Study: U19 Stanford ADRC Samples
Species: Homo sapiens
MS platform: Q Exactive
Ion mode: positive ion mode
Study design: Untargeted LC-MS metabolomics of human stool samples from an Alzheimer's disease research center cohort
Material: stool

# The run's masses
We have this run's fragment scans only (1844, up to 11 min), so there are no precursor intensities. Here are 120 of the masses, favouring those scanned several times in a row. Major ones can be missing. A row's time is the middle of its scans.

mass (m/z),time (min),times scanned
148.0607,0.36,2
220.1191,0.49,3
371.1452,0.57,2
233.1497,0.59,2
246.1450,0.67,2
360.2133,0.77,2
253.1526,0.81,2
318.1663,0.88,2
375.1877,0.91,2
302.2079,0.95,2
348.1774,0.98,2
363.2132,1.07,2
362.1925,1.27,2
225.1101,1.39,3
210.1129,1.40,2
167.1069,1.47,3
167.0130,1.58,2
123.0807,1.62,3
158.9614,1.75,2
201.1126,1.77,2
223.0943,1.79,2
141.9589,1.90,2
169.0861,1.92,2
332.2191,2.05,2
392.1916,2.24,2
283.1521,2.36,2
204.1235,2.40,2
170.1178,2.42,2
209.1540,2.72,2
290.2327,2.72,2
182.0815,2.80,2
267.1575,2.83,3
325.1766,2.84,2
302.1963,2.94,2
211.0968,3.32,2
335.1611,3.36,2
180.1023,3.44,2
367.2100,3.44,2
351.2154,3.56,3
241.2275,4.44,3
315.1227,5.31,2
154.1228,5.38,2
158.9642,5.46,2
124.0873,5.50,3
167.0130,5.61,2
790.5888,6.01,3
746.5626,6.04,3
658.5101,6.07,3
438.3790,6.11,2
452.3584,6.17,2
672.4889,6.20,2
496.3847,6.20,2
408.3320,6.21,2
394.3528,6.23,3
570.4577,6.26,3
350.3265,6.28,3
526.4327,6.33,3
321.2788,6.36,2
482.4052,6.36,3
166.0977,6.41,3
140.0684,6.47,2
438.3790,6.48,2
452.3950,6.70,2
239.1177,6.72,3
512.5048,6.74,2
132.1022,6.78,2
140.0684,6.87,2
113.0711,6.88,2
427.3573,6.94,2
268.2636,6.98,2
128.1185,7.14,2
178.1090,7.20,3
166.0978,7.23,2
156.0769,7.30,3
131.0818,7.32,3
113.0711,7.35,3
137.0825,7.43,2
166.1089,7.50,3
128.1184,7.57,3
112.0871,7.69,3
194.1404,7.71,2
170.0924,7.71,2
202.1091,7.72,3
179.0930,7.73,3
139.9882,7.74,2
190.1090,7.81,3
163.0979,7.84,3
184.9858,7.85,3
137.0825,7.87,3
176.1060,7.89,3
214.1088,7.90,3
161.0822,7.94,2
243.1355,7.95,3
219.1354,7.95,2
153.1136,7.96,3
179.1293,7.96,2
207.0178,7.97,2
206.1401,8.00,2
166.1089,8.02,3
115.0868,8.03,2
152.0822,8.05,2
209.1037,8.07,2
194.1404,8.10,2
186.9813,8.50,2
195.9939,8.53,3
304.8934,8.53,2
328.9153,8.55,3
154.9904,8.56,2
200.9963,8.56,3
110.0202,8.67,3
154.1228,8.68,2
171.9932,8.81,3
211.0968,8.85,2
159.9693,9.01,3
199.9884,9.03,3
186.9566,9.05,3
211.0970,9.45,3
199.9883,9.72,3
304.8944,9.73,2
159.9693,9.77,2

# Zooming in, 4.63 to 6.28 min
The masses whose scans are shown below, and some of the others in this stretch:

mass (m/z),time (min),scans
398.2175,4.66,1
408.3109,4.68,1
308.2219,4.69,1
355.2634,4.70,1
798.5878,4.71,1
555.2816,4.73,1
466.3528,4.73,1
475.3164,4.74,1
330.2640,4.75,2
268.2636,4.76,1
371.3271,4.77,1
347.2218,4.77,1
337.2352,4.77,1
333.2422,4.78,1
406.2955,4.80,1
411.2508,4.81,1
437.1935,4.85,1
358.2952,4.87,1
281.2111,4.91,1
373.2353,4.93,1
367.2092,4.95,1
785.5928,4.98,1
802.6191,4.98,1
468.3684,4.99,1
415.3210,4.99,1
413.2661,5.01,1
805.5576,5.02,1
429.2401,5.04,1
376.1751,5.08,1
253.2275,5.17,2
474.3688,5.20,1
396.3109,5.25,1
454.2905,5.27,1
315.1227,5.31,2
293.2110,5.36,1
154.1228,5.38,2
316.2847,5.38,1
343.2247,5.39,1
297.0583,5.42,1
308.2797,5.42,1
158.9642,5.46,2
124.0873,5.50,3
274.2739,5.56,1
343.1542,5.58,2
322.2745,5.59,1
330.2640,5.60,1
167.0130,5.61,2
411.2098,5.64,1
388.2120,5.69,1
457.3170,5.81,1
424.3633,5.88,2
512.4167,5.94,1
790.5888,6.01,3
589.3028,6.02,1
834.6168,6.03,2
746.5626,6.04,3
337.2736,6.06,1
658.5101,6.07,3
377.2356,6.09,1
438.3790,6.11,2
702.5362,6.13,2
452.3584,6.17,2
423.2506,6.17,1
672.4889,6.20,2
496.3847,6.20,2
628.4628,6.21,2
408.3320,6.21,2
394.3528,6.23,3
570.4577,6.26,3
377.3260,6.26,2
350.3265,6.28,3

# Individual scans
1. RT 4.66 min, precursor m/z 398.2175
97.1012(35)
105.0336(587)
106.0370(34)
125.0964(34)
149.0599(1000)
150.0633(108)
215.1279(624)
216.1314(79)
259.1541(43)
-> Likely formula C20H28O7 ([M+NH4]+, ion C20H32NO7+). Estimated probability 1.00. Class: Benzene and substituted derivatives.
Possible structures for C20H28O7 [M+NH4]+ (probability):
  O=C(O)CCCCCCCC(=O)OCCOCCOC(=O)c1ccccc1 (in silico), p=0.14
  not listed, p=0.86
Annotated peaks:
  259.1541 = C13H23O5+
  215.1279 = C11H19O4+
  149.0599 = C9H9O2+
  105.0336 = C7H5O+

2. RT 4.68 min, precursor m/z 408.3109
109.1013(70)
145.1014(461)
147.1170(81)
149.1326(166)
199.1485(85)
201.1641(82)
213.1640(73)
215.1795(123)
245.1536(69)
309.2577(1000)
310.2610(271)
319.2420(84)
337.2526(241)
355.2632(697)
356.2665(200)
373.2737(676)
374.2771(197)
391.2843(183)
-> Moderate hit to 12-Ketolithocholic acid, CC(CCC(=O)O)C1CCC2C3CCC4CC(O)CCC4(C)C3CC(=O)C12C; C24H38O4 as [M+NH4]+. The formula is firmer than the structure. Compound class: Lipids and lipid-like molecules > Steroids and steroid derivatives.
Annotated peaks:
  391.2843 = C24H39O4+
  373.2737 = C24H37O3+
  355.2632 = C24H35O2+
  337.2526 = C24H33O+
  309.2577 = C23H33+
  215.1795 = C16H23+
  213.1640 = C16H21+
  201.1641 = C15H21+
  199.1485 = C15H19+
  149.1326 = C11H17+
  147.1170 = C11H15+
  145.1014 = C11H13+
  109.1013 = C8H13+

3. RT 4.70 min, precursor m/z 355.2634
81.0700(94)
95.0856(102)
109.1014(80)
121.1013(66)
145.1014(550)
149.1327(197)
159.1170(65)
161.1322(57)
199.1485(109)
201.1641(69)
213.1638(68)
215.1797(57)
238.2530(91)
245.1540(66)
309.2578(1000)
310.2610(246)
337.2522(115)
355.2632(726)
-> Elutes with scan 2, and the two masses fit one molecule, C24H38O4, as [M+NH4]+ there and [M+H-2H2O]+ here. That would make the ion C24H35O2+.
Annotated peaks:
  355.2632 = C24H35O2+ (precursor)
  337.2522 = C24H33O+
  309.2578 = C23H33+
  245.1540 = C16H21O2+
  215.1797 = C16H23+
  213.1638 = C16H21+
  201.1641 = C15H21+
  199.1485 = C15H19+
  161.1322 = C12H17+
  159.1170 = C12H15+
  149.1327 = C11H17+
  145.1014 = C11H13+
  121.1013 = C9H13+
  109.1014 = C8H13+
  95.0856 = C7H11+
  81.0700 = C6H9+

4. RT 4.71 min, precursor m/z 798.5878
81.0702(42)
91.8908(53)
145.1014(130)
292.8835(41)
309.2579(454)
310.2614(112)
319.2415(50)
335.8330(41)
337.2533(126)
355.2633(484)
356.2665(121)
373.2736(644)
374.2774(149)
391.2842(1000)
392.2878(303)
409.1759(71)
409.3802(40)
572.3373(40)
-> Comes out with scan 2, and the two masses fit one molecule, C24H38O4, as [M+NH4]+ there and [2M+NH4]+ here. [2M+NH4]+ of C24H38O4; best candidate, uncertain: 12-Ketolithocholic acid, CC(CCC(=O)O)C1CCC2C3CCC4CC(O)CCC4(C)C3CC(=O)C12C. Estimated probability 0.55. Class: Steroids and steroid derivatives. Another ion of the same compound would help confirm this.
Annotated peaks:
  391.2842 = C24H39O4+
  373.2736 = C24H37O3+
  355.2633 = C24H35O2+
  337.2533 = C24H33O+
  319.2415 = C24H31+
  309.2579 = C23H33+
  145.1014 = C11H13+
  81.0702 = C6H9+

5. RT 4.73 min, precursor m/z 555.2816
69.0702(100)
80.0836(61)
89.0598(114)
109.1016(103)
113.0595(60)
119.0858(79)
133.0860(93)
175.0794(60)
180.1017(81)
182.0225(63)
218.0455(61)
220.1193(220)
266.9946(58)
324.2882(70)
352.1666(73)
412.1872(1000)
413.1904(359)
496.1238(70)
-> Tentative composition C29H39N4O7+. The call may need more than this one scan. Estimated probability 0.59.
Annotated peaks:
  412.1872 = C22H26N3O5+
  352.1666 = C20H22N3O3+
  218.0455 = C11H8NO4+
  180.1017 = C10H14NO2+
  119.0858 = C9H11+
  113.0595 = C6H9O2+
  109.1016 = C8H13+
  69.0702 = C5H9+

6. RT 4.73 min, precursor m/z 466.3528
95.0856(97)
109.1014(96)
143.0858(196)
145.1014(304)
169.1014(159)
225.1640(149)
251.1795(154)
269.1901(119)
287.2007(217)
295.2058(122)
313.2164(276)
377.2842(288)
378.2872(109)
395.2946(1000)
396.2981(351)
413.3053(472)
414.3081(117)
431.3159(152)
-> Likely formula C27H44O5 ([M+NH4]+, ion C27H48NO5+). Estimated probability 0.98. Class: Steroids and steroid derivatives.
Possible structures for C27H44O5 [M+NH4]+ (probability):
  3alpha,12alpha-Dihydroxy-7-oxo-5beta-cholestan-26-oic acid, CC(CCCC(C)C1CCC2C3C(=O)CC4CC(O)CCC4(C)C3CC(O)C12C)C(=O)O, p=0.15
  CC1(C)CCC(C(C)(O)C2CCC3(O)C4=CCC5CC(O)C(O)CC5(C)C4CCC23C)O1, p=0.04
  not listed, p=0.81
Annotated peaks:
  431.3159 = C27H43O4+
  413.3053 = C27H41O3+
  395.2946 = C27H39O2+
  377.2842 = C27H37O+
  251.1795 = C19H23+
  225.1640 = C17H21+
  169.1014 = C13H13+
  145.1014 = C11H13+
  143.0858 = C11H11+
  109.1014 = C8H13+
  95.0856 = C7H11+

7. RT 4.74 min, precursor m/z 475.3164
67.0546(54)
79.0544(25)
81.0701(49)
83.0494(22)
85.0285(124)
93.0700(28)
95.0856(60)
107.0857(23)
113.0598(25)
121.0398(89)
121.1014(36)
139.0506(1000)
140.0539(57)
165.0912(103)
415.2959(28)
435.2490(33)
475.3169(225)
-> Fragments with one fitting formula: 139.0506 C6H7N2O2+, 95.0856 C7H11+, 85.0285 C4H5O2+, 67.0546 C5H7+. Candidate ion formulas, none certain: C27H43N2O5+, score 0.41.

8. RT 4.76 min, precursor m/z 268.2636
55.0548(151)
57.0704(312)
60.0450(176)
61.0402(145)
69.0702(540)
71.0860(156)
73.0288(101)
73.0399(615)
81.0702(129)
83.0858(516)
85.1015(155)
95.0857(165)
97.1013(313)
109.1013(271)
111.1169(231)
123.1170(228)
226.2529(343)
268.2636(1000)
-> Composition C17H34NO+; not identified further. This scan alone may not settle the call. Estimated probability 0.98.
Possible structures for C17H33NO [M+H]+ (probability):
  N-[(E)-pentadec-2-enyl]acetamide, CCCCCCCCCCCCC=CCNC(C)=O, p=0.11
  not listed, p=0.89
Annotated peaks:
  268.2636 = C17H34NO+ (precursor)
  226.2529 = C15H32N+
  123.1170 = C9H15+
  111.1169 = C8H15+
  109.1013 = C8H13+
  97.1013 = C7H13+
  95.0857 = C7H11+
  85.1015 = C6H13+
  83.0858 = C6H11+
  81.0702 = C6H9+
  71.0860 = C5H11+
  69.0702 = C5H9+
  60.0450 = C2H6NO+
  57.0704 = C4H9+
  55.0548 = C4H7+

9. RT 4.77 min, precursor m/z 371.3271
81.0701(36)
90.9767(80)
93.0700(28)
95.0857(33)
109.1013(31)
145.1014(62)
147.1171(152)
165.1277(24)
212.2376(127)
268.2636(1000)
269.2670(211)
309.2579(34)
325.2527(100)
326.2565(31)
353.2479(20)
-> Composition C21H43N2O3+; not identified further. Estimated probability 0.99.
Annotated peaks:
  268.2636 = C17H34NO+
  212.2376 = C14H30N+
  147.1171 = C11H15+
  145.1014 = C11H13+

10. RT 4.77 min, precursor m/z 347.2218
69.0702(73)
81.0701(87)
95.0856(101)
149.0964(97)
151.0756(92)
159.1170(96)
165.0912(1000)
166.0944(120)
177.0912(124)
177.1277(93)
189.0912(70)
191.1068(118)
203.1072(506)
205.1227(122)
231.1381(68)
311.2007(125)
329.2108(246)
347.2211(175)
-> Composition C21H31O4+; not identified further. Estimated probability 1.00.
Annotated peaks:
  347.2211 = C21H31O4+ (precursor)
  329.2108 = C21H29O3+
  311.2007 = C21H27O2+
  231.1381 = C15H19O2+
  205.1227 = C13H17O2+
  203.1072 = C13H15O2+
  191.1068 = C12H15O2+
  189.0912 = C12H13O2+
  177.1277 = C12H17O+
  177.0912 = C11H13O2+
  165.0912 = C10H13O2+
  159.1170 = C12H15+
  151.0756 = C9H11O2+
  149.0964 = C10H13O+
  95.0856 = C7H11+
  81.0701 = C6H9+
  69.0702 = C5H9+

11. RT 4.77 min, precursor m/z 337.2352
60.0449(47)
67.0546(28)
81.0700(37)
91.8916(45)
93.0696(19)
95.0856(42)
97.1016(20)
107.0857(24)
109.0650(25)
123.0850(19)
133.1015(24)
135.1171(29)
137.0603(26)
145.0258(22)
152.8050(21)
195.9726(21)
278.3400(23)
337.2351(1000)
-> Composition C18H34NaO4+; not identified further. Another ion of the same compound would help confirm this. Estimated probability 0.96.
Annotated peaks:
  337.2351 = C18H34NaO4+ (precursor)
  137.0603 = C8H9O2+
  135.1171 = C10H15+
  133.1015 = C10H13+
  109.0650 = C7H9O+
  107.0857 = C8H11+
  97.1016 = C7H13+
  95.0856 = C7H11+
  93.0696 = C7H9+
  81.0700 = C6H9+
  67.0546 = C5H7+

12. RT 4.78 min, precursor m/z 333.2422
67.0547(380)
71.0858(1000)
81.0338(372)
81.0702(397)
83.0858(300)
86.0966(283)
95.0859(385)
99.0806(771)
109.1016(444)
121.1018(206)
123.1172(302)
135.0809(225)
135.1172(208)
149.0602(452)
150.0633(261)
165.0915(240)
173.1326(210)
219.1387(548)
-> Fragments with one fitting formula: 173.1326 C13H17+, 165.0915 C10H13O2+, 135.1172 C10H15+, 135.0809 C9H11O+, 123.1172 C9H15+, 121.1018 C9H13+, 109.1016 C8H13+, 99.0806 C6H11O+, 95.0859 C7H11+, 86.0966 C5H12N+, 83.0858 C6H11+, 81.0702 C6H9+, 81.0338 C5H5O+, 71.0858 C5H11+, 67.0547 C5H7+.

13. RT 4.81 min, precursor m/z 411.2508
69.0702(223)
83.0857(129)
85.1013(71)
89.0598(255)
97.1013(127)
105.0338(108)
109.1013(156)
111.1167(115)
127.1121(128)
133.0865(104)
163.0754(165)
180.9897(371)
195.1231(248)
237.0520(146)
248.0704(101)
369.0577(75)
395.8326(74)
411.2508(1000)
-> Tentative composition C24H36NaO4+. Estimated probability 0.68.
Annotated peaks:
  411.2508 = C24H36NaO4+ (precursor)
  163.0754 = C10H11O2+
  127.1121 = C8H15O+
  111.1167 = C8H15+
  109.1013 = C8H13+
  105.0338 = C7H5O+
  97.1013 = C7H13+
  85.1013 = C6H13+
  83.0857 = C6H11+
  69.0702 = C5H9+

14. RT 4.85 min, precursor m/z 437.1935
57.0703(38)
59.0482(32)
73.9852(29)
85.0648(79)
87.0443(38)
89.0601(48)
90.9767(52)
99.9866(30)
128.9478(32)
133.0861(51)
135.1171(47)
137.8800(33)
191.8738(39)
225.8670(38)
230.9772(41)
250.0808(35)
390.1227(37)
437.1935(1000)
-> Tentative composition C24H30NaO6+.

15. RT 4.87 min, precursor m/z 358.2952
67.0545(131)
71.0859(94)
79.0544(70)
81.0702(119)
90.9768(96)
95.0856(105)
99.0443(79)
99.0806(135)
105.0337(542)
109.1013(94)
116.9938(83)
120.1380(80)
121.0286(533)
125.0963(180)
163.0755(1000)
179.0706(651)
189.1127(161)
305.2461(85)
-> Tentative composition C20H40NO4+. This scan alone may not settle the call. Estimated probability 0.76.
Annotated peaks:
  189.1127 = C9H17O4+
  163.0755 = C10H11O2+
  125.0963 = C8H13O+
  121.0286 = C7H5O2+
  109.1013 = C8H13+
  105.0337 = C7H5O+
  99.0806 = C6H11O+
  99.0443 = C5H7O2+
  95.0856 = C7H11+
  81.0702 = C6H9+
  79.0544 = C6H7+
  71.0859 = C5H11+
  67.0545 = C5H7+

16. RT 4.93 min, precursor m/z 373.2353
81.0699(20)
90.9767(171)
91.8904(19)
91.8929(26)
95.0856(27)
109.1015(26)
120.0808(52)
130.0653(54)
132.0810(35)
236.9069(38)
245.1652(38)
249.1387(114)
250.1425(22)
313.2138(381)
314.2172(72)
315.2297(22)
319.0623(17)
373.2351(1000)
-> Neutral losses: C2H4O2 to 313.2138. Fragments with one fitting formula: 132.0810 C9H10N+, 130.0653 C9H8N+, 120.0808 C8H10N+, 109.1015 C8H13+, 95.0856 C7H11+, 81.0699 C6H9+.

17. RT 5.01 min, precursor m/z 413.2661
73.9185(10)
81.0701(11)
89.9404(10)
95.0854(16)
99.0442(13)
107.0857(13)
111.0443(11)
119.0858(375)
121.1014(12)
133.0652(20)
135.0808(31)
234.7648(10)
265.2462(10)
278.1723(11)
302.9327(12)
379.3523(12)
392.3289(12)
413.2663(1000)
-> Tentatively 7alpha-hydroxy-3-oxo-5beta-cholan-24-oate, CC(CCC(=O)O)C1CCC2C3C(O)CC4CC(=O)CCC4(C)C3CCC12C or a related isomer (C24H38O4, [M+Na]+). Estimated probability 0.55.
Possible structures for C24H38O4 [M+Na]+ (probability):
  7alpha-hydroxy-3-oxo-5beta-cholan-24-oate, CC(CCC(=O)O)C1CCC2C3C(O)CC4CC(=O)CCC4(C)C3CCC12C, p=0.26
  CC(CCC(=O)O)C1CCC2C3CC(=O)C4CC(O)CCC4(C)C3CCC12C, p=0.17
  Apocholic acid, CC(CCC(=O)O)C1CCC2=C3CCC4CC(O)CCC4(C)C3CC(O)C21C, p=0.13
  3beta-Hydroxy-11-oxo-5beta-cholan-24-oic Acid, CC(CCC(=O)O)C1CCC2C3CCC4CC(O)CCC4(C)C3C(=O)CC12C, p=0.07
  not listed, p=0.37
Annotated peaks:
  413.2663 = C24H38NaO4+ (precursor)
  135.0808 = C9H11O+
  133.0652 = C9H9O+
  119.0858 = C9H11+
  95.0854 = C7H11+

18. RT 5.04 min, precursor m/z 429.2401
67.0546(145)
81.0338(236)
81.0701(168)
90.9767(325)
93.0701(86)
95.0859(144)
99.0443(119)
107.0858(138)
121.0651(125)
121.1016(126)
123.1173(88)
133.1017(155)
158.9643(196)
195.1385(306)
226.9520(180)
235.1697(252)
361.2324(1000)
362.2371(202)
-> Elutes with scan 17, and together they fit one molecule, C24H38O4, as [M+Na]+ there and [M+K]+ here. That would make the ion C24H38KO4+.
Annotated peaks:
  235.1697 = C15H23O2+
  195.1385 = C12H19O2+
  133.1017 = C10H13+
  123.1173 = C9H15+
  121.1016 = C9H13+
  121.0651 = C8H9O+
  107.0858 = C8H11+
  99.0443 = C5H7O2+
  95.0859 = C7H11+
  93.0701 = C7H9+
  81.0701 = C6H9+
  81.0338 = C5H5O+
  67.0546 = C5H7+

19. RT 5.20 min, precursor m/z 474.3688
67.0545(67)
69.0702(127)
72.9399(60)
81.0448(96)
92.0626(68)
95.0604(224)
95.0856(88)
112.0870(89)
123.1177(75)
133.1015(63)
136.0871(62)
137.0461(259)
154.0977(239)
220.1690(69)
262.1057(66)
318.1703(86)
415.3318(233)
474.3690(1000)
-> Fragments with one fitting formula: 154.0977 C7H12N3O+, 137.0461 C5H5N4O+, 136.0871 C7H10N3+, 133.1015 C10H13+, 112.0870 C5H10N3+, 95.0856 C7H11+, 95.0604 C5H7N2+, 81.0448 C4H5N2+, 69.0702 C5H9+, 67.0545 C5H7+.

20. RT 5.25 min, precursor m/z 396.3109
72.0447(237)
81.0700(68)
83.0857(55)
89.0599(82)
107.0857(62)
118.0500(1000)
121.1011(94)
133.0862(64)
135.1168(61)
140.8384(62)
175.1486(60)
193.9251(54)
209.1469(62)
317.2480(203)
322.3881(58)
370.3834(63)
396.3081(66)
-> Tentative composition C23H42NO4+. Estimated probability 0.57.
Annotated peaks:
  396.3081 = C23H42NO4+ (precursor)
  317.2480 = C21H33O2+
  175.1486 = C13H19+
  135.1168 = C10H15+
  121.1011 = C9H13+
  118.0500 = C4H8NO3+
  107.0857 = C8H11+
  83.0857 = C6H11+
  81.0700 = C6H9+
  72.0447 = C3H6NO+

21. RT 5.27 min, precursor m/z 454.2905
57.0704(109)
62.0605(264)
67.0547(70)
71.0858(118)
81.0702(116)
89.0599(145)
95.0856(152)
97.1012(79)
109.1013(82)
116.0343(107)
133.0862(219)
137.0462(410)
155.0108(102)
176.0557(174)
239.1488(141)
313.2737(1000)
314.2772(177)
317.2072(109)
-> Fragments with one fitting formula: 137.0462 C5H5N4O+, 133.0862 C6H13O3+, 116.0343 C4H6NO3+, 109.1013 C8H13+, 97.1012 C7H13+, 95.0856 C7H11+, 89.0599 C4H9O2+, 81.0702 C6H9+, 71.0858 C5H11+, 67.0547 C5H7+, 62.0605 C2H8NO+, 57.0704 C4H9+.

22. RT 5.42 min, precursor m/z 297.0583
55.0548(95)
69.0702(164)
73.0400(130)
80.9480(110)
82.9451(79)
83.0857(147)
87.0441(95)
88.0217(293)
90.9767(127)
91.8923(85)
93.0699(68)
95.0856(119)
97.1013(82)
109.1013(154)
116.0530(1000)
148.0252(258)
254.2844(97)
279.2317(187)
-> Fragments with one fitting formula: 95.0856 C7H11+, 93.0699 C7H9+, 87.0441 C4H7O2+, 83.0857 C6H11+, 73.0400 C2H5N2O+, 69.0702 C5H9+, 55.0548 C4H7+.

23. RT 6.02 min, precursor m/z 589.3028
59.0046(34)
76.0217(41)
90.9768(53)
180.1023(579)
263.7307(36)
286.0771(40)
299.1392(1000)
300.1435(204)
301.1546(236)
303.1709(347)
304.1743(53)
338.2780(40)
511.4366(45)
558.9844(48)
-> Tentatively C=CC1=C(C)C(Cc2[nH]c(Cc3[nH]c(C=C4NC(=O)C(C)=C4CC)c(C)c3CCC(=O)O)c(CCC(=O)O)c2C)NC1=O or a related isomer (C33H40N4O6, [M+H]+). Estimated probability 0.51. Class: Tetrapyrroles and derivatives.
Annotated peaks:
  303.1709 = C17H23N2O3+
  301.1546 = C17H21N2O3+
  299.1392 = C17H19N2O3+
  180.1023 = C10H14NO2+

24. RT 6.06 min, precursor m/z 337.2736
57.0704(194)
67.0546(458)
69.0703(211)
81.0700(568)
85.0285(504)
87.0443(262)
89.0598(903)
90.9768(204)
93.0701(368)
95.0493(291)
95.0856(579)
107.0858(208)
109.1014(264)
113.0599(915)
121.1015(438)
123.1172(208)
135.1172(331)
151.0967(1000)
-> Composition C21H37O3+; not identified further. Estimated probability 0.99.
Possible structures for C21H36O3 [M+H]+ (probability):
  CCCCCC=CCC=CCCCCCC=CC(=O)CC(O)CO (in silico), p=0.14
  CCCCCCCCC=CC=C(C)C1CCCC(CC(=O)OC)O1, p=0.03
  not listed, p=0.83
Annotated peaks:
  135.1172 = C10H15+
  123.1172 = C9H15+
  121.1015 = C9H13+
  113.0599 = C6H9O2+
  109.1014 = C8H13+
  107.0858 = C8H11+
  95.0856 = C7H11+
  95.0493 = C6H7O+
  93.0701 = C7H9+
  87.0443 = C4H7O2+
  85.0285 = C4H5O2+
  81.0700 = C6H9+
  69.0703 = C5H9+
  67.0546 = C5H7+
  57.0704 = C4H9+

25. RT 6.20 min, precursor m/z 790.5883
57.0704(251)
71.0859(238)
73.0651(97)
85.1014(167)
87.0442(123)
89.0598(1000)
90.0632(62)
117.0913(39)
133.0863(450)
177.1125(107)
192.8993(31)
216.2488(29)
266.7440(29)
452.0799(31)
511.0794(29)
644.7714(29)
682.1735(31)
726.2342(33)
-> Likely formula C39H80O14 ([M+NH4]+, ion C39H84NO14+). Estimated probability 0.88. Class: Organooxygen compounds.
Possible structures for C39H80O14 [M+NH4]+ (probability):
  CCCCCCCCCCCCCOCCOCCOCCOCCOCCOCCOCCOCCOCCOCCOCCOCCOCCO, p=0.26
  CC(C)CCCCCCCCCCOCCOCCOCCOCCOCCOCCOCCOCCOCCOCCOCCOCCOCCO, p=0.05
  not listed, p=0.69
Annotated peaks:
  177.1125 = C8H17O4+
  133.0863 = C6H13O3+
  89.0598 = C4H9O2+
  87.0442 = C4H7O2+
  85.1014 = C6H13+
  73.0651 = C4H9O+
  71.0859 = C5H11+
  57.0704 = C4H9+

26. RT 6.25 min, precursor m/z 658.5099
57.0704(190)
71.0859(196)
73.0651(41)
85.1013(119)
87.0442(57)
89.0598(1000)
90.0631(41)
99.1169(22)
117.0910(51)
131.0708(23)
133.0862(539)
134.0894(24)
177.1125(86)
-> Tentatively C13-Alcohol-10-ethoxylate, CCCCCCCCCCCCCOCCOCCOCCOCCOCCOCCOCCOCCOCCOCCO or a related isomer (C33H68O11, [M+NH4]+). Estimated probability 0.52. Class: Organooxygen compounds.
Possible structures for C33H68O11 [M+NH4]+ (probability):
  C13-Alcohol-10-ethoxylate, CCCCCCCCCCCCCOCCOCCOCCOCCOCCOCCOCCOCCOCCOCCO, p=0.38
  CC(C)CCCCCCCCCCOCCOCCOCCOCCOCCOCCOCCOCCOCCOCCO, p=0.04
  not listed, p=0.58
Annotated peaks:
  177.1125 = C8H17O4+
  133.0862 = C6H13O3+
  117.0910 = C6H13O2+
  89.0598 = C4H9O2+
  87.0442 = C4H7O2+
  85.1013 = C6H13+
  73.0651 = C4H9O+
  71.0859 = C5H11+
  57.0704 = C4H9+

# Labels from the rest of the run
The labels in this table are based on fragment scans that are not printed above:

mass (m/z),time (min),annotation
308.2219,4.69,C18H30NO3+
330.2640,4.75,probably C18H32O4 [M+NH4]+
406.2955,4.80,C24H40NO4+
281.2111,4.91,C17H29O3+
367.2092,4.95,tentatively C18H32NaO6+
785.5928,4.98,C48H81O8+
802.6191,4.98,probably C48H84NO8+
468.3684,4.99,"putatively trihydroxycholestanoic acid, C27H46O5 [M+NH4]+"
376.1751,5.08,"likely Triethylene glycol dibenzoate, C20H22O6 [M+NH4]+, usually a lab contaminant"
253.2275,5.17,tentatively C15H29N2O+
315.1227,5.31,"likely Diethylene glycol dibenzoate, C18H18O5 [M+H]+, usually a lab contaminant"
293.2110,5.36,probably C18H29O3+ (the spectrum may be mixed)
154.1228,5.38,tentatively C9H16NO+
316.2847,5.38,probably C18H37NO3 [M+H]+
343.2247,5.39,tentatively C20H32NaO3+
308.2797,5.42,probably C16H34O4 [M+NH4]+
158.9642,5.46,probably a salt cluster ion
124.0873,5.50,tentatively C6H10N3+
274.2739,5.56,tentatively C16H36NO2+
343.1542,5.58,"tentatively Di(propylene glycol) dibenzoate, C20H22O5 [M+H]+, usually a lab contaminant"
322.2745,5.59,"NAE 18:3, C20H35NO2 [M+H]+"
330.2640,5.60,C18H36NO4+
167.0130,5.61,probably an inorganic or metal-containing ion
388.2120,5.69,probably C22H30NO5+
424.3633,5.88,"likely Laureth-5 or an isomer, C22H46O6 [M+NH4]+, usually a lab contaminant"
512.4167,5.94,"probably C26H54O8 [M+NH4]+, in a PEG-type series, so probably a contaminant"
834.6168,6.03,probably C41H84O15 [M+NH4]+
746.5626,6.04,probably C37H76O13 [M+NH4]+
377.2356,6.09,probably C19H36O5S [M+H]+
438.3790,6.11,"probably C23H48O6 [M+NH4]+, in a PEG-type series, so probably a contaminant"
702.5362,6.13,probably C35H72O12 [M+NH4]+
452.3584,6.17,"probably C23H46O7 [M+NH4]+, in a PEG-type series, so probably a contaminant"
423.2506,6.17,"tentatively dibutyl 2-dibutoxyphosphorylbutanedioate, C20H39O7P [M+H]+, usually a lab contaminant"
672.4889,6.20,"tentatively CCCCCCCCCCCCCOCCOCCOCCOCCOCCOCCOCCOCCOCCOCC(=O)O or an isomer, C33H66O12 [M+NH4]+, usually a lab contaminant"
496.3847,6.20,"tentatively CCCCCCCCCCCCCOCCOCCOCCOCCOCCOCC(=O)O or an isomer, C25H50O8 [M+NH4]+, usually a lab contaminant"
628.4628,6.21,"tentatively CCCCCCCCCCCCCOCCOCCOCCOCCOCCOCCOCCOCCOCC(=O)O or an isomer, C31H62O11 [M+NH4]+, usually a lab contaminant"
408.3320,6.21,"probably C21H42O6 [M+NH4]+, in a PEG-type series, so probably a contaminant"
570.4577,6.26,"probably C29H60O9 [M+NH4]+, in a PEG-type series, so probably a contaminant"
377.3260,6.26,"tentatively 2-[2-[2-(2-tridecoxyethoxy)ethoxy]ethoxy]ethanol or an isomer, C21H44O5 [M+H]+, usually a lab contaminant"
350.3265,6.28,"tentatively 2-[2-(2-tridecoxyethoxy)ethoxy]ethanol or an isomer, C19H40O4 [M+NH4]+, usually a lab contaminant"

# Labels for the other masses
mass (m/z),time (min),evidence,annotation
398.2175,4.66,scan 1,probably C20H28O7 [M+NH4]+
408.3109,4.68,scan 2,"tentatively 12-Ketolithocholic acid or an isomer, C24H38O4 [M+NH4]+"
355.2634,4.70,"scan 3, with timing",probably [M+H-2H2O]+ of the molecule that gives 408.3109 (tentatively 12-Ketolithocholic acid or an isomer)
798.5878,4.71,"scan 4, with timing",probably [2M+NH4]+ of the molecule that gives 408.3109 (tentatively 12-Ketolithocholic acid or an isomer)
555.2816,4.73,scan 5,tentatively C29H39N4O7+
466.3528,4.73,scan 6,probably C27H44O5 [M+NH4]+
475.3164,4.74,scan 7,unknown
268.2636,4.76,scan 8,probably C17H34NO+
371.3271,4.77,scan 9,C21H43N2O3+
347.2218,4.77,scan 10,C21H31O4+
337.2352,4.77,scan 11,probably C18H34NaO4+
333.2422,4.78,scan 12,unknown
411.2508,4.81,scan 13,tentatively C24H36NaO4+
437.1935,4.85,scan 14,tentatively C24H30NaO6+
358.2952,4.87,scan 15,tentatively C20H40NO4+
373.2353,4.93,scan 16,unknown
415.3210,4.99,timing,probably [M+H-2H2O]+ of the molecule that gives 468.3684 (putatively trihydroxycholestanoic acid)
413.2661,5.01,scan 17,"tentatively 7alpha-hydroxy-3-oxo-5beta-cholan-24-oate or an isomer, C24H38O4 [M+Na]+"
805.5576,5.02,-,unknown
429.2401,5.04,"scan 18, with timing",probably [M+K]+ of the molecule that gives 413.2661 (tentatively 7alpha-hydroxy-3-oxo-5beta-cholan-24-oate or an isomer)
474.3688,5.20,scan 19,unknown
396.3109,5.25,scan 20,tentatively C23H42NO4+
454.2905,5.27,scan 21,unknown
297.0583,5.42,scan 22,unknown
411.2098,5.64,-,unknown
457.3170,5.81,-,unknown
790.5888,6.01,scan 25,probably C39H80O14 [M+NH4]+
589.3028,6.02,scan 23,"tentatively C=CC1=C(C)C(Cc2[nH]c(Cc3[nH]c(C=C4NC(=O)C(C)=C4CC)c(C)c3CCC(=O)O)c(CCC(=O)O)c2C)NC1=O or an isomer, C33H40N4O6 [M+H]+"
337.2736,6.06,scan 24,C21H37O3+
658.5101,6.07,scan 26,"tentatively C13-Alcohol-10-ethoxylate or an isomer, C33H68O11 [M+NH4]+, usually a lab contaminant"
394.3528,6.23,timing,"probably [M+NH4]+ of the molecule that gives 377.3260 (C21H44O5), usually a lab contaminant"

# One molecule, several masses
- At 4.68 min, 3 masses probably come from one molecule, tentatively 12-Ketolithocholic acid or an isomer (C24H38O4): 408.3109 [M+NH4]+, 355.2634 [M+H-2H2O]+ and 798.5878 [2M+NH4]+.
- At 4.99 min, 2 masses probably come from one molecule, putatively trihydroxycholestanoic acid (C27H46O5): 468.3684 [M+NH4]+ and 415.3210 [M+H-2H2O]+.
- At 5.01 min, 2 masses probably come from one molecule, tentatively 7alpha-hydroxy-3-oxo-5beta-cholan-24-oate or an isomer (C24H38O4): 413.2661 [M+Na]+ and 429.2401 [M+K]+.
- At 6.26 min, 2 masses probably come from one molecule, tentatively 2-[2-[2-(2-tridecoxyethoxy)ethoxy]ethoxy]ethanol or an isomer (C21H44O5), usually a lab contaminant: 377.3260 [M+H]+ and 394.3528 [M+NH4]+.